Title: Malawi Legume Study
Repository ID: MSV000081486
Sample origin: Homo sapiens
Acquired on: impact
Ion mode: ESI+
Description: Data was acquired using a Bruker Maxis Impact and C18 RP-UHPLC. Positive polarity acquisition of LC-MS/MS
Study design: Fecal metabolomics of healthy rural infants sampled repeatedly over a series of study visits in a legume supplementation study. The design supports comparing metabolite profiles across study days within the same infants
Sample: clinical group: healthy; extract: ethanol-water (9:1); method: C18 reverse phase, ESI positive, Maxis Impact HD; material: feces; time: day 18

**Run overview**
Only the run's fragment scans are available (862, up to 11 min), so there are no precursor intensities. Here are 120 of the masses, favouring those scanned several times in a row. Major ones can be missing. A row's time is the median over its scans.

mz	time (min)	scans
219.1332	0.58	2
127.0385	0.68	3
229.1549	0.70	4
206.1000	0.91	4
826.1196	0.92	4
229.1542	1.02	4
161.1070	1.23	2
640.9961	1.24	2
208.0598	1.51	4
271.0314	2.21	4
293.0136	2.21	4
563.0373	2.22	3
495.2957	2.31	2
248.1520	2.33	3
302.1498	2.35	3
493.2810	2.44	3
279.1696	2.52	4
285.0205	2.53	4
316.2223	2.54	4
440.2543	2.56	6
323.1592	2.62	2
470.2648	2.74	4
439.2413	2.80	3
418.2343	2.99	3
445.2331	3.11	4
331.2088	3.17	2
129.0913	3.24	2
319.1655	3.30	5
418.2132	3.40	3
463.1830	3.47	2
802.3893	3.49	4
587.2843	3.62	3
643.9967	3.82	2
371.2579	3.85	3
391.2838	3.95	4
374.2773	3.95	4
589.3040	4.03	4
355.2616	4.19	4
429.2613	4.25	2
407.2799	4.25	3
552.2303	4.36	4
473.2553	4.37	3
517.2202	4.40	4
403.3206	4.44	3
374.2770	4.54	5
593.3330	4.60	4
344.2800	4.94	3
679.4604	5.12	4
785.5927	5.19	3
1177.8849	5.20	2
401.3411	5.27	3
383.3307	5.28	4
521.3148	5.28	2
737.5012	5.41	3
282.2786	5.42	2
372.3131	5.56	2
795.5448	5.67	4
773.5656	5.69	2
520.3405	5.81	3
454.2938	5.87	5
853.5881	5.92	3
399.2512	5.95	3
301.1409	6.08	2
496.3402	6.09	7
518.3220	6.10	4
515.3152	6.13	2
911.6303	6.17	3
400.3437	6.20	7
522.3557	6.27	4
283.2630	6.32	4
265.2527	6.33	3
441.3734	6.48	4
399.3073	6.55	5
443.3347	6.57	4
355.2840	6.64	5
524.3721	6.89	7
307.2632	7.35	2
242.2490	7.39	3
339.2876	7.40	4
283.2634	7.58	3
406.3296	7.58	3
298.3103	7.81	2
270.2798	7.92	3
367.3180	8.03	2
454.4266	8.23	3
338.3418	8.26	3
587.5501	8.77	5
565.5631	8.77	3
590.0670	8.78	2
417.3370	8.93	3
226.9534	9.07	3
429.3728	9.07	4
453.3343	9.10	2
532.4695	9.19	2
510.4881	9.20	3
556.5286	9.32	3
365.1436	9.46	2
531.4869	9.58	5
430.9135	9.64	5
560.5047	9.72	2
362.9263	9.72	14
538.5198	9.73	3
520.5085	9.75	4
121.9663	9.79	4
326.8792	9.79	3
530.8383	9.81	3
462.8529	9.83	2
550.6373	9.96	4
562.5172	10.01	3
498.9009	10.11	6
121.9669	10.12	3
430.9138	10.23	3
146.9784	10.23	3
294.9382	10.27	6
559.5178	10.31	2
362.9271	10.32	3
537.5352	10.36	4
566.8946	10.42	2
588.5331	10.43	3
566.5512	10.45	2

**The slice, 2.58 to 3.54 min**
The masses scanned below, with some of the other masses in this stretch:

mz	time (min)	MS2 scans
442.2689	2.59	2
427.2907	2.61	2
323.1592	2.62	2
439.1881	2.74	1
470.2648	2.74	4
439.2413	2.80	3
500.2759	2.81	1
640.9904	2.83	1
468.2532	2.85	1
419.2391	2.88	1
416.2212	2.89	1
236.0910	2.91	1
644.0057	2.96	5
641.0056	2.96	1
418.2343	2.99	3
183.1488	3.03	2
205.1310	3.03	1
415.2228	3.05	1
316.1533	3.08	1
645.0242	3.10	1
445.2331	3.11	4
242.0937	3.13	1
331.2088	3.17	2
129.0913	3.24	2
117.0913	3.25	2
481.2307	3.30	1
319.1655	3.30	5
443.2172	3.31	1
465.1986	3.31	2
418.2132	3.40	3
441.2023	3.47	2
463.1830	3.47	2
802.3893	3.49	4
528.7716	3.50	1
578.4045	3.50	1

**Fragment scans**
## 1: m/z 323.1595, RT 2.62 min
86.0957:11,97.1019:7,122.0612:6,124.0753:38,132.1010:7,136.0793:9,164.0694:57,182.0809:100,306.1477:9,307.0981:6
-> Best ion formula, uncertain: C16H23N2O5+. A better scan would help confirm this. Estimated probability 0.72.
Annotated peaks: m/z 182.0809 C9H12NO3+ | m/z 164.0694 C9H10NO2+ | m/z 132.1010 C6H14NO2+ | m/z 124.0753 C7H10NO+ | m/z 122.0612 C7H8NO+ | m/z 97.1019 C7H13+ | m/z 86.0957 C5H12N+

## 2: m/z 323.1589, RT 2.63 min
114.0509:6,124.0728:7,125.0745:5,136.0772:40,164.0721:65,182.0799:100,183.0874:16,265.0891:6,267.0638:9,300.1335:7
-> Best ion formula, uncertain: C16H23N2O5+. A better scan would help confirm this.

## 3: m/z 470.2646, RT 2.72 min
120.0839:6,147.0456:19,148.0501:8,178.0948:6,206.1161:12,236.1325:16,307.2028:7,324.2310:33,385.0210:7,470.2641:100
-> Best ion formula, uncertain: C26H36N3O5+. A better scan would help confirm this.

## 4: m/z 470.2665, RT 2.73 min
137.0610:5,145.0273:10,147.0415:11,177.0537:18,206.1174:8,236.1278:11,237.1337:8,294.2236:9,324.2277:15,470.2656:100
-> Ion C26H36N3O5+, likely [M+H]+ of C26H35N3O5; structure open. A better scan would help confirm this. Estimated probability 0.72.
Annotated peaks: m/z 470.2656 precursor | m/z 324.2277 C17H30N3O3+ | m/z 294.2236 C21H28N+ | m/z 236.1278 C13H18NO3+ | m/z 206.1174 C12H16NO2+ | m/z 177.0537 C10H9O3+ | m/z 137.0610 C8H9O2+

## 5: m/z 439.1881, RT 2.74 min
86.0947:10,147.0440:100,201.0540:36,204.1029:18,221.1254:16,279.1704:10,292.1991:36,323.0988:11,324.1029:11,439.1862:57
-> Best ion formula, uncertain: C24H27N2O6+. A better scan would help confirm this. Estimated probability 0.72.
Annotated peaks: m/z 439.1862 precursor | m/z 324.1029 C22H14NO2+ | m/z 204.1029 C12H14NO2+ | m/z 201.0540 C12H9O3+ | m/z 147.0440 C9H7O2+

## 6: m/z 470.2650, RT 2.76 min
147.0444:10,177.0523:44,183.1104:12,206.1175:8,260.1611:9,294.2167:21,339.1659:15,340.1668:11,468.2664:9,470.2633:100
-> Ion C26H36N3O5+, likely [M+H]+ of C26H35N3O5; structure open. Estimated probability 0.71.
Annotated peaks: m/z 470.2633 precursor | m/z 340.1668 C19H22N3O3+ | m/z 294.2167 C16H28N3O2+ | m/z 260.1611 C11H22N3O4+ | m/z 206.1175 C12H16NO2+ | m/z 147.0444 C9H7O2+

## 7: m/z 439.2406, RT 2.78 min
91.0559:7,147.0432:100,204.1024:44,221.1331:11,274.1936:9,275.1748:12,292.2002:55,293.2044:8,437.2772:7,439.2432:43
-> Best ion formula, uncertain: C25H32N3O4+. The selected precursor is its M+1 isotope peak. Estimated probability 0.58.

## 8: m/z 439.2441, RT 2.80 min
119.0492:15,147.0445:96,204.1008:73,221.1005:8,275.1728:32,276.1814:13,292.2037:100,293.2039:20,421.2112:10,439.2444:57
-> Best ion formula, uncertain: C25H32N3O4+. The selected precursor is its M+1 isotope peak. Estimated probability 0.61.

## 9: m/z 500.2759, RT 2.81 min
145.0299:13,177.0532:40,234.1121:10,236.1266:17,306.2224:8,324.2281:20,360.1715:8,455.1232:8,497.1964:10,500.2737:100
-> Composition C27H38N3O6+; not identified further. A better scan would help confirm this.

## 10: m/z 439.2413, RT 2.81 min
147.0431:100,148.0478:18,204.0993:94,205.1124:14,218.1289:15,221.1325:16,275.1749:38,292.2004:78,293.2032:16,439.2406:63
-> [M+H]+ of C25H31N3O4; a weak lead is Dicoumaroyl Spermidine, O=C(C=Cc1ccc(O)cc1)NCCCCNCCCNC(=O)C=Cc1ccc(O)cc1 or something close to it. The selected precursor is its M+1 isotope peak. Estimated probability 0.51.

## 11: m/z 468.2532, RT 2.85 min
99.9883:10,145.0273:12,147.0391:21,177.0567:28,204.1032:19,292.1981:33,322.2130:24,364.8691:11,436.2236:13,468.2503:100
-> Composition C26H34N3O5+; not identified further. A better scan would help confirm this.

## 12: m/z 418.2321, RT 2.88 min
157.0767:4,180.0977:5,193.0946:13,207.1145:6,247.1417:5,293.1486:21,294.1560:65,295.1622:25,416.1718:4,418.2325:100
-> Best ion formula, uncertain: C23H28N7O+. A better scan would help confirm this.

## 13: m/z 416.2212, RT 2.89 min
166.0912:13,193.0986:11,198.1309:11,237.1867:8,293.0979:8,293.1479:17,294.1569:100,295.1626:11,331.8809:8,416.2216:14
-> Formula: undetermined. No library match.

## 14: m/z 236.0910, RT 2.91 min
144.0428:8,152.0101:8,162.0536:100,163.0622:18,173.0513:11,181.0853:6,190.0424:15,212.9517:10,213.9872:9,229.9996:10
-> Best ion formula, uncertain: C12H14NO4+.

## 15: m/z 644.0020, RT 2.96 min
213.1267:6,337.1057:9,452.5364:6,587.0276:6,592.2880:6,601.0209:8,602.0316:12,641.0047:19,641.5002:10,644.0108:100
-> Formula: undetermined. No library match.

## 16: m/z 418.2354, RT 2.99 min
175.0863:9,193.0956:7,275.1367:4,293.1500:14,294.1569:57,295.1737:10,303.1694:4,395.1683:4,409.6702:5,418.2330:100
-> Best ion formula, uncertain: C23H28N7O+. Estimated probability 0.50.
Annotated peaks: m/z 418.2330 precursor | m/z 293.1500 C16H17N6+ | m/z 175.0863 C10H11N2O+

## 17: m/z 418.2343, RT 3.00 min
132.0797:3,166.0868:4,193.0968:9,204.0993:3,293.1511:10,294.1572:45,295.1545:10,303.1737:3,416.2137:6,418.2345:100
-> Ion C23H28N7O+, likely [M+H]+ of C23H27N7O; structure open. A better scan would help confirm this. Estimated probability 0.70.
Annotated peaks: m/z 418.2345 precursor | m/z 295.1545 C17H19N4O+ | m/z 293.1511 C16H17N6+ | m/z 204.0993 C8H10N7+ | m/z 132.0797 C9H10N+
Chance of each structure for C23H27N7O [M+H]+: O=C1NCC2(CCCC2)n2c1cc1cnc(Nc3ccc(N4CCCCC4)cn3)nc12 (0.13) | [C-]#[N+]c1c(C2CCNCC2)cc(Nc2cc(C)[nH]n2)nc1NCCOc1ccccc1 (0.05) | something else (0.82)

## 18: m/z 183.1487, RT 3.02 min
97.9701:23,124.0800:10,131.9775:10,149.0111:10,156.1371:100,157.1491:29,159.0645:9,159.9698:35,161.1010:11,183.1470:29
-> Composition C10H19N2O+; not identified further. A better scan would help confirm this.

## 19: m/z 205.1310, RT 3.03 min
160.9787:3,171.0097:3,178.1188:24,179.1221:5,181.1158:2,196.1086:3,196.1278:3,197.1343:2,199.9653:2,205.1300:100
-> Composition C10H18N2NaO+; not identified further. A better scan would help confirm this.

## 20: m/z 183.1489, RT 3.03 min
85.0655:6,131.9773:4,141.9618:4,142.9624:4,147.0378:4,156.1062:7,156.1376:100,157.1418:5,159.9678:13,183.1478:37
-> Ion C10H19N2O+, likely [M+H]+ of C10H18N2O; structure open. A better scan would help confirm this. Estimated probability 0.86.
Annotated peaks: m/z 183.1478 precursor | m/z 156.1376 C9H18NO+ | m/z 85.0655 C5H9O+

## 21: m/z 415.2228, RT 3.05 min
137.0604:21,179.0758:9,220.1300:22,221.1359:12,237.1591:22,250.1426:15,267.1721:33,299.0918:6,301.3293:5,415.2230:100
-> Ion C23H31N2O5+, likely [M+H]+ of C23H30N2O5; structure open. A better scan would help confirm this. Estimated probability 0.90.
Annotated peaks: m/z 415.2230 precursor | m/z 299.0918 C17H15O5+ | m/z 267.1721 C14H23N2O3+ | m/z 250.1426 C14H20NO3+ | m/z 237.1591 C13H21N2O2+ | m/z 137.0604 C8H9O2+
Chance of each structure for C23H30N2O5 [M+H]+: COc1cc(CCC(=O)NCCCCNC(=O)CCc2ccc(O)cc2)ccc1O (in silico) (0.15) | something else (0.85)

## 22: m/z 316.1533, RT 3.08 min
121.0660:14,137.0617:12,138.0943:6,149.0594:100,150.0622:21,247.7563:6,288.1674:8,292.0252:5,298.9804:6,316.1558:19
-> Best ion formula, uncertain: C18H22NO4+. Estimated probability 0.66.
Annotated peaks: m/z 316.1558 precursor | m/z 149.0594 C9H9O2+ | m/z 121.0660 C8H9O+

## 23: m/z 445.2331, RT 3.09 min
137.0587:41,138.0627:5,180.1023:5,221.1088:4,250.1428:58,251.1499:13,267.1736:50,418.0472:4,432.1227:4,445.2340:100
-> Ion C24H33N2O6+, likely [M+H]+ of C24H32N2O6; structure open. Estimated probability 0.74.
Annotated peaks: m/z 445.2340 precursor | m/z 267.1736 C19H23O+ | m/z 251.1499 C11H23O6+ | m/z 250.1428 C14H20NO3+ | m/z 221.1088 C15H13N2+ | m/z 180.1023 C10H14NO2+ | m/z 137.0587 C8H9O2+
Chance of each structure for C24H32N2O6 [M+H]+: JBIR-94, COc1cc(CCC(=O)NCCCCNC(=O)CCc2ccc(O)c(OC)c2)ccc1O (0.39) | something else (0.61)

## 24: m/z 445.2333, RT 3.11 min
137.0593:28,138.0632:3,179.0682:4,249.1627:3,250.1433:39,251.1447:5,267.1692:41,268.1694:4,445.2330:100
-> Tentatively JBIR-94, COc1cc(CCC(=O)NCCCCNC(=O)CCc2ccc(O)c(OC)c2)ccc1O (C24H32N2O6, [M+H]+). Estimated probability 0.66.
Annotated peaks: m/z 445.2330 precursor | m/z 268.1694 C18H22NO+ | m/z 267.1692 C14H23N2O3+ | m/z 250.1433 C14H20NO3+ | m/z 249.1627 C19H21+ | m/z 137.0593 C8H9O2+
Chance of each structure for C24H32N2O6 [M+H]+: JBIR-94, COc1cc(CCC(=O)NCCCCNC(=O)CCc2ccc(O)c(OC)c2)ccc1O (0.66) | something else (0.34)

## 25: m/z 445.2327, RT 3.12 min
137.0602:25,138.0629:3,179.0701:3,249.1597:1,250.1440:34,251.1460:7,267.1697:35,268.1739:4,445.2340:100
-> Tentatively JBIR-94, COc1cc(CCC(=O)NCCCCNC(=O)CCc2ccc(O)c(OC)c2)ccc1O (C24H32N2O6, [M+H]+). Estimated probability 0.66.
Annotated peaks: m/z 445.2340 precursor | m/z 267.1697 C14H23N2O3+ | m/z 250.1440 C14H20NO3+ | m/z 179.0701 C10H11O3+ | m/z 137.0602 C8H9O2+
Chance of each structure for C24H32N2O6 [M+H]+: JBIR-94, COc1cc(CCC(=O)NCCCCNC(=O)CCc2ccc(O)c(OC)c2)ccc1O (0.66) | something else (0.34)

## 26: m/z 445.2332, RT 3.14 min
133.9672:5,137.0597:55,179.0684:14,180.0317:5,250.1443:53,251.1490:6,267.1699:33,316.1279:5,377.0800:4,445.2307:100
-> Ion C24H33N2O6+, likely [M+H]+ of C24H32N2O6; structure open. Estimated probability 0.76.
Annotated peaks: m/z 445.2307 precursor | m/z 267.1699 C14H23N2O3+ | m/z 250.1443 C14H20NO3+ | m/z 137.0597 C8H9O2+
Chance of each structure for C24H32N2O6 [M+H]+: JBIR-94, COc1cc(CCC(=O)NCCCCNC(=O)CCc2ccc(O)c(OC)c2)ccc1O (0.39) | something else (0.61)

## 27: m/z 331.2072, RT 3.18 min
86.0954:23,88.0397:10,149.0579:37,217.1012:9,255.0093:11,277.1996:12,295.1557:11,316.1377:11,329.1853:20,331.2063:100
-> Small ions: 88.0397 C3H6NO2+, 86.0954 C5H12N+. Often a marker: 86.0954 (leucine or isoleucine immonium); isomers are possible. Formula: undetermined. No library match.

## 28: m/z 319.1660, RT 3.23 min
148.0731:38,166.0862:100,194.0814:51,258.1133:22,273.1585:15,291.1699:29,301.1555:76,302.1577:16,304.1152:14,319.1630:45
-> Ion C17H23N2O4+, likely [M+H]+ of C17H22N2O4; structure open. Estimated probability 0.87.
Annotated peaks: m/z 319.1630 precursor | m/z 301.1555 C17H21N2O3+ | m/z 291.1699 C16H23N2O3+ | m/z 273.1585 C16H21N2O2+ | m/z 258.1133 C15H16NO3+ | m/z 194.0814 C10H12NO3+ | m/z 166.0862 C9H12NO2+

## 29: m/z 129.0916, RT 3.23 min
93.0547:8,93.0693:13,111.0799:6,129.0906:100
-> Ion C7H13O2+, likely [M+H]+ of C7H12O2; structure open. Estimated probability 0.85.
Annotated peaks: m/z 129.0906 precursor | m/z 111.0799 C7H11O+ | m/z 93.0693 C7H9+
Chance of each structure for C7H12O2 [M+H]+: 2-methylidenecyclohexane-1,4-diol, C=C1CC(O)CCC1O (0.06) | 8-oxabicyclo[3.2.1]octan-6-ol, OC1CC2CCCC1O2 (0.03) | bicyclo[2.2.1]heptane-1,7-diol, OC1C2CCC1(O)CC2 (0.03) | something else (0.88)

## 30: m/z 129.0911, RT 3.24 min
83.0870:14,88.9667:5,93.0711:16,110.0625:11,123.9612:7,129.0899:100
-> Ion C7H13O2+, likely [M+H]+ of C7H12O2; structure open.

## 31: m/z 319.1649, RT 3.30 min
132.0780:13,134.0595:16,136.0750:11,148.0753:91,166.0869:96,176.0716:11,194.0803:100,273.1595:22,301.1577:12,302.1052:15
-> Ion C17H23N2O4+, likely [M+H]+ of C17H22N2O4; structure open. Estimated probability 0.78.
Annotated peaks: m/z 273.1595 C16H21N2O2+ | m/z 194.0803 C10H12NO3+ | m/z 176.0716 C10H10NO2+ | m/z 166.0869 C9H12NO2+ | m/z 148.0753 C9H10NO+ | m/z 136.0750 C8H10NO+ | m/z 134.0595 C8H8NO+
Chance of each structure for C17H22N2O4 [M+H]+: CCc1c(Cc2[nH]c(C(=O)O)c(C)c2CC)[nH]c(C(=O)O)c1C (0.14) | something else (0.86)

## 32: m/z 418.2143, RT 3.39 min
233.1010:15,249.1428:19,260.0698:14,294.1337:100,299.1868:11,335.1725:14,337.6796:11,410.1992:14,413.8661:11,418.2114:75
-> Best ion formula, uncertain: C25H28N3O3+. A better scan would help confirm this.

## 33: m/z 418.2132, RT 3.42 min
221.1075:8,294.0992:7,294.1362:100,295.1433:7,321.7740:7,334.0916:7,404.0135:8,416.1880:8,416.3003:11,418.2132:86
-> Best ion formula, uncertain: C25H28N3O3+. A better scan would help confirm this. Estimated probability 0.83.
Annotated peaks: m/z 418.2132 precursor | m/z 295.1433 C18H19N2O2+ | m/z 221.1075 C15H13N2+

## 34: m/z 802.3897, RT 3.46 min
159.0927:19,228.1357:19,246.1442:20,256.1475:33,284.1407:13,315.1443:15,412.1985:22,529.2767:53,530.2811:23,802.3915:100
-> Ion C40H52N9O9+, likely [M+H]+ of C40H51N9O9; structure open. Estimated probability 0.91. Class: Carboxylic acids and derivatives. A better scan would help confirm this.
Annotated peaks: m/z 802.3915 precursor | m/z 159.0927 C10H11N2+

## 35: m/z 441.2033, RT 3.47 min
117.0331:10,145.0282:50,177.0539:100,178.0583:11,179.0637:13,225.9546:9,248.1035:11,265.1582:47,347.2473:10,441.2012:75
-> [M+H]+ of C24H28N2O6; probably Diferuloyl putrescine, COc1cc(C=CC(=O)NCCCCNC(=O)C=Cc2ccc(O)c(OC)c2)ccc1O or a near isomer. Estimated probability 0.74. Class: Cinnamic acids and derivatives.
Annotated peaks: m/z 441.2012 precursor | m/z 265.1582 C19H21O+ | m/z 177.0539 C10H9O3+ | m/z 145.0282 C9H5O2+ | m/z 117.0331 C8H5O+
Chance of each structure for C24H28N2O6 [M+H]+: Diferuloyl putrescine, COc1cc(C=CC(=O)NCCCCNC(=O)C=Cc2ccc(O)c(OC)c2)ccc1O (0.45) | COc1ccc(C=CC(=O)NCCCCNC(=O)C=Cc2ccc(OC)c(O)c2)cc1O (0.12) | COc1cc(C=CC(=O)N(CCCCN)C(=O)C=Cc2ccc(O)c(OC)c2)ccc1O (0.05) | COc1cc(C=CC(=O)NCCCCNC(=O)C=Cc2cccc(O)c2OC)ccc1O (0.04) | something else (0.34)

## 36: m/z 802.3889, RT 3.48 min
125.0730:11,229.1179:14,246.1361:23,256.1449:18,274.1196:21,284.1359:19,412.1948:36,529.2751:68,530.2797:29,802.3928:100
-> Ion C40H52N9O9+, likely [M+H]+ of C40H51N9O9; structure open. A better scan would help confirm this. Estimated probability 0.91.
Annotated peaks: m/z 802.3928 precursor | m/z 274.1196 C14H16N3O3+ | m/z 256.1449 C15H18N3O+ | m/z 246.1361 C12H16N5O+ | m/z 229.1179 C10H17N2O4+

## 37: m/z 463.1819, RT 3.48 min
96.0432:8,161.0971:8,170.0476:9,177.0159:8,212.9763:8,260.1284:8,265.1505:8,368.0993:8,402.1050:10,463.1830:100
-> Comes out with scan 35, and together they fit one molecule, C24H28N2O6, as [M+H]+ there and [M+Na]+ here. Tentatively Diferuloyl putrescine, COc1cc(C=CC(=O)NCCCCNC(=O)C=Cc2ccc(O)c(OC)c2)ccc1O (C24H28N2O6, [M+Na]+). A better scan would help confirm this. Estimated probability 0.63.
Annotated peaks: m/z 463.1830 precursor | m/z 265.1505 C12H22N2NaO3+ | m/z 260.1284 C15H18NO3+ | m/z 177.0159 C7H6NaO4+ | m/z 161.0971 C11H13O+
Chance of each structure for C24H28N2O6 [M+Na]+: Diferuloyl putrescine, COc1cc(C=CC(=O)NCCCCNC(=O)C=Cc2ccc(O)c(OC)c2)ccc1O (0.63) | COc1ccc(C=CC(=O)NCCCCNC(=O)C=Cc2ccc(OC)c(O)c2)cc1O (0.06) | something else (0.31)

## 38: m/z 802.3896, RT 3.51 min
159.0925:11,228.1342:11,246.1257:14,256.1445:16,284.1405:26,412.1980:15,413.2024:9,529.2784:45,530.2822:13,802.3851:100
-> Ion C40H52N9O9+, likely [M+H]+ of C40H51N9O9; structure open. A better scan would help confirm this. Estimated probability 0.91.
Annotated peaks: m/z 802.3851 precursor | m/z 256.1445 C15H18N3O+ | m/z 228.1342 C10H18N3O3+ | m/z 159.0925 C10H11N2+

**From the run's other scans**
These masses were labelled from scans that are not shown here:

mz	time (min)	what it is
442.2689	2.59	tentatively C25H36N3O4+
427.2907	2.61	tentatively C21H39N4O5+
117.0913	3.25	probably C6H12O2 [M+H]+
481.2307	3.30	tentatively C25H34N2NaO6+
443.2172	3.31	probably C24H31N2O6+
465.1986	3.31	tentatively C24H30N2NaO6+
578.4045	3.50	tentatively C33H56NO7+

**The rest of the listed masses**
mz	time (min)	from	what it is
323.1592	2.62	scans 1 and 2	tentatively C16H23N2O5+
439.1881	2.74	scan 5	tentatively C24H27N2O6+
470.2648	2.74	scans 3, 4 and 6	probably C26H35N3O5 [M+H]+
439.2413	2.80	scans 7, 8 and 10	perhaps an isotope peak of C25H32N3O4+
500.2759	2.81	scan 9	probably C27H38N3O6+
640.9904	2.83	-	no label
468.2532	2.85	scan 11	probably C26H34N3O5+
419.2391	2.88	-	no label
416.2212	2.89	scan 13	no label
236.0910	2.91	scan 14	tentatively C12H14NO4+
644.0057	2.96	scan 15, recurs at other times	no label (perhaps background, or a peak's tail)
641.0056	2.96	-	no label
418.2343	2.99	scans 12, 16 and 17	probably C23H27N7O [M+H]+
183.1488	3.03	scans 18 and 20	probably C10H18N2O [M+H]+
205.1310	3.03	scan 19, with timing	probably [M+Na]+ of the molecule that gives 183.1488 (C10H18N2O)
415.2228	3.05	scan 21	probably C23H30N2O5 [M+H]+
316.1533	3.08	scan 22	tentatively C18H22NO4+
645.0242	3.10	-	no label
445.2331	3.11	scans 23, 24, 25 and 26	tentatively JBIR-94, C24H32N2O6 [M+H]+
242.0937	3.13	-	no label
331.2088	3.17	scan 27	no label
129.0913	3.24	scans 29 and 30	probably C7H12O2 [M+H]+
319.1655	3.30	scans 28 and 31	probably C17H22N2O4 [M+H]+
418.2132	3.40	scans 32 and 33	tentatively C25H28N3O3+
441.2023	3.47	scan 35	likely Diferuloyl putrescine or an isomer, C24H28N2O6 [M+H]+
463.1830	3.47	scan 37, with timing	probably [M+Na]+ of the molecule that gives 441.2023 (likely Diferuloyl putrescine or an isomer)
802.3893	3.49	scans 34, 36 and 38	probably C40H51N9O9 [M+H]+
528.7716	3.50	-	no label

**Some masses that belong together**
- At 3.03 min, 2 masses probably come from one molecule, C10H18N2O: 183.1488 [M+H]+ and 205.1310 [M+Na]+.
- At 3.47 min, 2 masses probably come from one molecule, likely Diferuloyl putrescine or an isomer (C24H28N2O6): 441.2023 [M+H]+ and 463.1830 [M+Na]+.